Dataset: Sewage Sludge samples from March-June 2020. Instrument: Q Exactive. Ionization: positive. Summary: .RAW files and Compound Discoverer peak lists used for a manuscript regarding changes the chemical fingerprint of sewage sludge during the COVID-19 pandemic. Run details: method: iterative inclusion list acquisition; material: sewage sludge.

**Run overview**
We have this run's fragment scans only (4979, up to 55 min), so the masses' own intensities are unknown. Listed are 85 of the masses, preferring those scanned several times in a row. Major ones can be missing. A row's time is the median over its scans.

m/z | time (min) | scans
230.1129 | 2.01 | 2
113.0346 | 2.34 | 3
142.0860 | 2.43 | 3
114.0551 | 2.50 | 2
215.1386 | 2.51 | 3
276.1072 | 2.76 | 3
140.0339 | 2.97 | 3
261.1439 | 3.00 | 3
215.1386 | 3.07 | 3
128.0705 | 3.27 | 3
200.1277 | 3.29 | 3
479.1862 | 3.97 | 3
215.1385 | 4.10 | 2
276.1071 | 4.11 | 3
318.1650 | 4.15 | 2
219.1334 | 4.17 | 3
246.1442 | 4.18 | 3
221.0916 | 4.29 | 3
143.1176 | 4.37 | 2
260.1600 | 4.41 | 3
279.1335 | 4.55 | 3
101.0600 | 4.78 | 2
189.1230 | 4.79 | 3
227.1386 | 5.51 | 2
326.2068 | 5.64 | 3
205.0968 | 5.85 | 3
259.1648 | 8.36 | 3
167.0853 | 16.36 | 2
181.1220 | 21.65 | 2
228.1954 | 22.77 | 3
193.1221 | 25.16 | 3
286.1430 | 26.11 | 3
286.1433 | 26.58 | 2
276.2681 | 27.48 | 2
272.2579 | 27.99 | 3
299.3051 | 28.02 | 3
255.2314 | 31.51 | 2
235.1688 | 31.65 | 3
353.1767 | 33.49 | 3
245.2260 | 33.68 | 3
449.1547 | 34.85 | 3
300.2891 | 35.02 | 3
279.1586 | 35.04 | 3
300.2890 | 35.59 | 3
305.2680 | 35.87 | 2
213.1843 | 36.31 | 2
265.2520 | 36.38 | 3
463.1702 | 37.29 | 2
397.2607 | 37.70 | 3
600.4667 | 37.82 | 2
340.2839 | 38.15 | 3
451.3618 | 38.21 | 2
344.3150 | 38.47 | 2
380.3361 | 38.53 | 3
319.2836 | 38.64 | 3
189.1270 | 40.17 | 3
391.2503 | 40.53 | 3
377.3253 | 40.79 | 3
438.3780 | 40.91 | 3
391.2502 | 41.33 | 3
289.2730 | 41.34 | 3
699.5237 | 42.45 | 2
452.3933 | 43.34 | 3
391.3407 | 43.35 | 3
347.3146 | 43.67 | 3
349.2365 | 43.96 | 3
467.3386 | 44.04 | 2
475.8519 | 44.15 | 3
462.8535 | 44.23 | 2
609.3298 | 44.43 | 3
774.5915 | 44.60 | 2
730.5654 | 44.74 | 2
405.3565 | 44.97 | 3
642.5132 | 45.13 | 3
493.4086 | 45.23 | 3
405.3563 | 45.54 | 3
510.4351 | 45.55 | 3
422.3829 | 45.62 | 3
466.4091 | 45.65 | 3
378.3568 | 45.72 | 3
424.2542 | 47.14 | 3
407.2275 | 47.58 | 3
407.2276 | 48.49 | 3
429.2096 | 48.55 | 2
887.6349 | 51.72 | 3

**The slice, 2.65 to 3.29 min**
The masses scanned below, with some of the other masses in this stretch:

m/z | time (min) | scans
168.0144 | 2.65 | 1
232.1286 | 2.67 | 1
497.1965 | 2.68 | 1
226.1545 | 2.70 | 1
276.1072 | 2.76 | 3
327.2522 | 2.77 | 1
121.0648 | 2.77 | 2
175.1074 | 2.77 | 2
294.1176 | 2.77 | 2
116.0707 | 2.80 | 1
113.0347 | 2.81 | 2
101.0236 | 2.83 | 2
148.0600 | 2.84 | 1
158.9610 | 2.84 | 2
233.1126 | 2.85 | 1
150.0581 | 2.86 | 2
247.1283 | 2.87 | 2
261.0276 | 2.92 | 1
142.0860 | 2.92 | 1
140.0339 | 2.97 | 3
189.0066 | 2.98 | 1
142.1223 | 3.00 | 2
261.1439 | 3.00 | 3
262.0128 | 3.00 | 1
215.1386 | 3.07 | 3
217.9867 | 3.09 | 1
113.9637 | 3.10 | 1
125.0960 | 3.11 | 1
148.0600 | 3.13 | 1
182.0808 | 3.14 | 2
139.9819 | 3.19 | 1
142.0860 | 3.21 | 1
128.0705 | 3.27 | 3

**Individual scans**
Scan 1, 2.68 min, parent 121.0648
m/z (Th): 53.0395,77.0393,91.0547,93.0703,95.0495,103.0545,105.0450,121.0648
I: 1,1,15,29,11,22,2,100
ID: The ion is C8H9O+.
Fragment ions:
- m/z 121.0648 precursor
- m/z 103.0545 C8H7+ loss of H2O
- m/z 95.0495 C6H7O+ loss of C2H2
- m/z 93.0703 C7H9+ loss of CO
- m/z 91.0547 C7H7+ loss of CH2O
- m/z 53.0395 C4H5+ loss of C4H4O

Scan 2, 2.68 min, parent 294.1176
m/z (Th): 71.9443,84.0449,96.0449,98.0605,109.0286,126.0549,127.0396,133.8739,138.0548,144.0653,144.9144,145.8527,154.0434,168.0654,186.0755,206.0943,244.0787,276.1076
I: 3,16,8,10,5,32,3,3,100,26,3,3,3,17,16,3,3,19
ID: Putatively N-Acetylmuramic Acid (C11H19NO8, [M+H]+): CC(=O)NC1C(O)OC(CO)C(O)C1OC(C)C(=O)O.
Fragment ions:
- m/z 276.1076 C11H18NO7+ loss of H2O
- m/z 168.0654 C8H10NO3+
- m/z 144.0653 C6H10NO3+
- m/z 138.0548 C7H8NO2+
- m/z 127.0396 C6H7O3+
- m/z 126.0549 C6H8NO2+
- m/z 109.0286 C6H5O2+
- m/z 98.0605 C5H8NO+
- m/z 96.0449 C5H6NO+
- m/z 84.0449 C4H6NO+

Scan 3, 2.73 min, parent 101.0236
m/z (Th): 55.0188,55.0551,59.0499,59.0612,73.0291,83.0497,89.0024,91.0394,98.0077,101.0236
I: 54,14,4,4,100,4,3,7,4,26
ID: Mass differences fit CO to 73.0291, CH2O2 to 55.0188.

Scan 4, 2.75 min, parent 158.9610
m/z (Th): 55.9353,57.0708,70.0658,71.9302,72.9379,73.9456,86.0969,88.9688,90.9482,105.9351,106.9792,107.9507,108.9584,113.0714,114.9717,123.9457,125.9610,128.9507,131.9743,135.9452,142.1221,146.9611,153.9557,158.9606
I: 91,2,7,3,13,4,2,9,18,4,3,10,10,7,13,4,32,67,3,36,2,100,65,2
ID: Reads as inorganic or metal-containing ion.

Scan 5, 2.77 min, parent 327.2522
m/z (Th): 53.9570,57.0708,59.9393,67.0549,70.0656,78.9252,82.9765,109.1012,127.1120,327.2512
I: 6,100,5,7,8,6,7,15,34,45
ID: Tentative composition C19H35O4+.
Fragment ions:
- m/z 327.2512 precursor
- m/z 127.1120 C8H15O+
- m/z 109.1012 C8H13+
- m/z 67.0549 C5H7+
- m/z 57.0708 C4H9+

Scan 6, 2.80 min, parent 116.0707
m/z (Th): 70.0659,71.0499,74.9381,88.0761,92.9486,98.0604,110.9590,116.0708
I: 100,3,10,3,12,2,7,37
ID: [M+H]+ of C5H9NO2: Proline, O=C(O)C1CCCN1. Class: Carboxylic acids and derivatives.
Structure candidates for C5H9NO2 [M+H]+, most likely first:
- Proline, O=C(O)C1CCCN1 (0.97)
- other (0.03)
Fragment ions:
- m/z 116.0708 precursor
- m/z 70.0659 C4H8N+ pyrrolinium (proline/pyrrolidine immonium)

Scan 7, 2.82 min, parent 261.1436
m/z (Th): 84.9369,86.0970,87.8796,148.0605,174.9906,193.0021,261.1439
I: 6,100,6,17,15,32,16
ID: Tentative composition C11H21N2O5+. Class: Carboxylic acids and derivatives.
Structure candidates for C11H20N2O5 [M+H]+, most likely first:
- Isoleucylglutamate, CCC(C)C(N)C(=O)NC(CCC(=O)O)C(=O)O (0.11)
- other (0.89)
Fragment ions:
- m/z 261.1439 precursor
- m/z 148.0605 C5H10NO4+
- m/z 86.0970 C5H12N+

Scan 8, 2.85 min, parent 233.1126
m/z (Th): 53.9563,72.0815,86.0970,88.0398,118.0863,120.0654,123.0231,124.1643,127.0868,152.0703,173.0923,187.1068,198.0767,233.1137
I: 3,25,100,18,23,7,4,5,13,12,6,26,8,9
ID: Ion C9H17N2O5+, likely [M+H]+ of C9H16N2O5; structure open.
Structure candidates for C9H16N2O5 [M+H]+, most likely first:
- Aspartyl-Valine, CC(C)C(NC(=O)C(N)CC(=O)O)C(=O)O (0.18)
- other (0.82)
Fragment ions:
- m/z 233.1137 precursor
- m/z 198.0767 C9H12NO4+ loss of H2O + NH3
- m/z 173.0923 C7H13N2O3+ loss of C2H4O2
- m/z 152.0703 C8H10NO2+
- m/z 127.0868 C6H11N2O+
- m/z 120.0654 C4H10NO3+
- m/z 118.0863 C5H12NO2+
- m/z 88.0398 C3H6NO2+
- m/z 86.0970 C5H12N+
- m/z 72.0815 C4H10N+

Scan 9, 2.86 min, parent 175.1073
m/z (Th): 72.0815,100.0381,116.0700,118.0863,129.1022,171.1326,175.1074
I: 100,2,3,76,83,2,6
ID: Likely Gly-Val, CC(C)C(NC(=O)CN)C(=O)O or a close isomer (C7H14N2O3, [M+H]+).
Fragment ions:
- m/z 175.1074 precursor
- m/z 129.1022 C6H13N2O+ loss of CH2O2
- m/z 118.0863 C5H12NO2+ loss of C2H3NO
- m/z 72.0815 C4H10N+

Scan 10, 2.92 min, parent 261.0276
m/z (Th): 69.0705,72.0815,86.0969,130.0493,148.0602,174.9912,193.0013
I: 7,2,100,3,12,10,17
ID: Fragments with one fitting formula: 69.0705 C5H9+.

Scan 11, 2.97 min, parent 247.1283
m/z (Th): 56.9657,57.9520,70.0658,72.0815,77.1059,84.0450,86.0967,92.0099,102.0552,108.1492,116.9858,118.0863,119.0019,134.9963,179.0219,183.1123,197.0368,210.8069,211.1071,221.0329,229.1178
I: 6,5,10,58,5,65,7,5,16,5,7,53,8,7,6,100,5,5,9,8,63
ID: The ion is C10H19N2O5+. Class: Carboxylic acids and derivatives.
Fragment ions:
- m/z 118.0863 C5H12NO2+
- m/z 102.0552 C4H8NO2+
- m/z 86.0967 C5H12N+
- m/z 84.0450 C4H6NO+
- m/z 72.0815 C4H10N+
- m/z 70.0658 C4H8N+

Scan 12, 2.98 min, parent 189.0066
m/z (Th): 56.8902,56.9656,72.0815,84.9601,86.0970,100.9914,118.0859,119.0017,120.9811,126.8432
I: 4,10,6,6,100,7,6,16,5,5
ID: Mass differences fit C5H8O4 to 56.9656.

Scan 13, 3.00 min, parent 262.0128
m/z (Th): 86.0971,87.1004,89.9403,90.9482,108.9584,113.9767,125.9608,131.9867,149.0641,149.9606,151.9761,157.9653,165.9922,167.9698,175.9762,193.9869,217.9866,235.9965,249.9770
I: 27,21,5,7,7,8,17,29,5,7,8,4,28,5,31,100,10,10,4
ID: Reads as inorganic or metal-containing ion.

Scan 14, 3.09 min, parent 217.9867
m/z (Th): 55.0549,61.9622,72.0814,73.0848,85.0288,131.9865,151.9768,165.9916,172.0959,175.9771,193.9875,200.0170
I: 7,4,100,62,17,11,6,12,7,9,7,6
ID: Mass differences fit C3H2O3 to 131.9865. Fragments with one fitting formula: 85.0288 C4H5O2+.

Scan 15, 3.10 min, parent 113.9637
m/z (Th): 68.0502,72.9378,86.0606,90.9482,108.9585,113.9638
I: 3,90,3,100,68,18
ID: Reads as iron adduct ion (FeC2H4NO+).

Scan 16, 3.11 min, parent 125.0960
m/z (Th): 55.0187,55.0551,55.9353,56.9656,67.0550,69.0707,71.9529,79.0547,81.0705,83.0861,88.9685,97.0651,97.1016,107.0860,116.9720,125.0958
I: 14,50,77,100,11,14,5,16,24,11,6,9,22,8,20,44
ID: The ion is C8H13O+.

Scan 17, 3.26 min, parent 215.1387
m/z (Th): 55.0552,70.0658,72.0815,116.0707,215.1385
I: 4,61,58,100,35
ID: Likely Valylproline, CC(C)C(N)C(=O)N1CCCC1C(=O)O or a close isomer (C10H18N2O3, [M+H]+).
Fragment ions:
- m/z 215.1385 precursor
- m/z 116.0707 C5H10NO2+ loss of C5H9NO
- m/z 72.0815 C4H10N+
- m/z 70.0658 C4H8N+

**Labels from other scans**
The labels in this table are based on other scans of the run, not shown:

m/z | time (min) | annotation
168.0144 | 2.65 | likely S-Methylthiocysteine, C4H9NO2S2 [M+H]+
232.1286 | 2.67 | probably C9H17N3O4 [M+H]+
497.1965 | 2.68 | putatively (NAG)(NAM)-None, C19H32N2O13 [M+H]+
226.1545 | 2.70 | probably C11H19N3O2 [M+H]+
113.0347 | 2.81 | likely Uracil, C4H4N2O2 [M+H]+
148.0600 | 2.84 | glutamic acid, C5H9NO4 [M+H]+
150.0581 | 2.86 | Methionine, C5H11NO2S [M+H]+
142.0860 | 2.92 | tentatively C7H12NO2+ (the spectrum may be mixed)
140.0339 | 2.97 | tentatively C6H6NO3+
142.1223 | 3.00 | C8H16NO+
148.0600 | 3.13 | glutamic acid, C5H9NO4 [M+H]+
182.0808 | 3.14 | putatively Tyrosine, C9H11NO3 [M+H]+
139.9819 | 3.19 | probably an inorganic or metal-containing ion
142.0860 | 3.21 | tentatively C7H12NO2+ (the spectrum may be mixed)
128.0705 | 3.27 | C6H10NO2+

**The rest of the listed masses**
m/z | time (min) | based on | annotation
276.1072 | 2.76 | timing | probably [M+H-H2O]+ of the molecule that gives 294.1176 (putatively N-Acetylmuramic Acid)
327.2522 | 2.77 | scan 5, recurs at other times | tentatively C19H35O4+ (perhaps background, or a peak's tail)
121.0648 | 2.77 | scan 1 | C8H9O+
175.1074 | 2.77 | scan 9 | likely Gly-Val or an isomer, C7H14N2O3 [M+H]+
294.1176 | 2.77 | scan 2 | putatively N-Acetylmuramic Acid, C11H19NO8 [M+H]+
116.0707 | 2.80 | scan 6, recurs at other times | Proline, C5H9NO2 [M+H]+ (perhaps background, or a peak's tail)
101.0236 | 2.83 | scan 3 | unknown
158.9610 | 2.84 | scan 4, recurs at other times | probably an inorganic or metal-containing ion (perhaps background, or a peak's tail)
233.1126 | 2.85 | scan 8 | probably C9H16N2O5 [M+H]+
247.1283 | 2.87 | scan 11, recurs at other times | C10H19N2O5+ (perhaps background, or a peak's tail)
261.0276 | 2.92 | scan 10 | unknown
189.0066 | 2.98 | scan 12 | unknown
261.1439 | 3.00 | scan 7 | tentatively C11H21N2O5+
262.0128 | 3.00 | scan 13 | probably an inorganic or metal-containing ion
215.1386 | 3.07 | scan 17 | likely Valylproline or an isomer, C10H18N2O3 [M+H]+
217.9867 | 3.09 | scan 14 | unknown
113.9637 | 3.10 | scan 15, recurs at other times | probably an iron adduct ion (perhaps background, or a peak's tail)
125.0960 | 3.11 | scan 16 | probably C8H13O+

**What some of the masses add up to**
- At 2.77 min, 2 masses probably come from one molecule, putatively N-Acetylmuramic Acid (C11H19NO8): 294.1176 [M+H]+ and 276.1072 [M+H-H2O]+.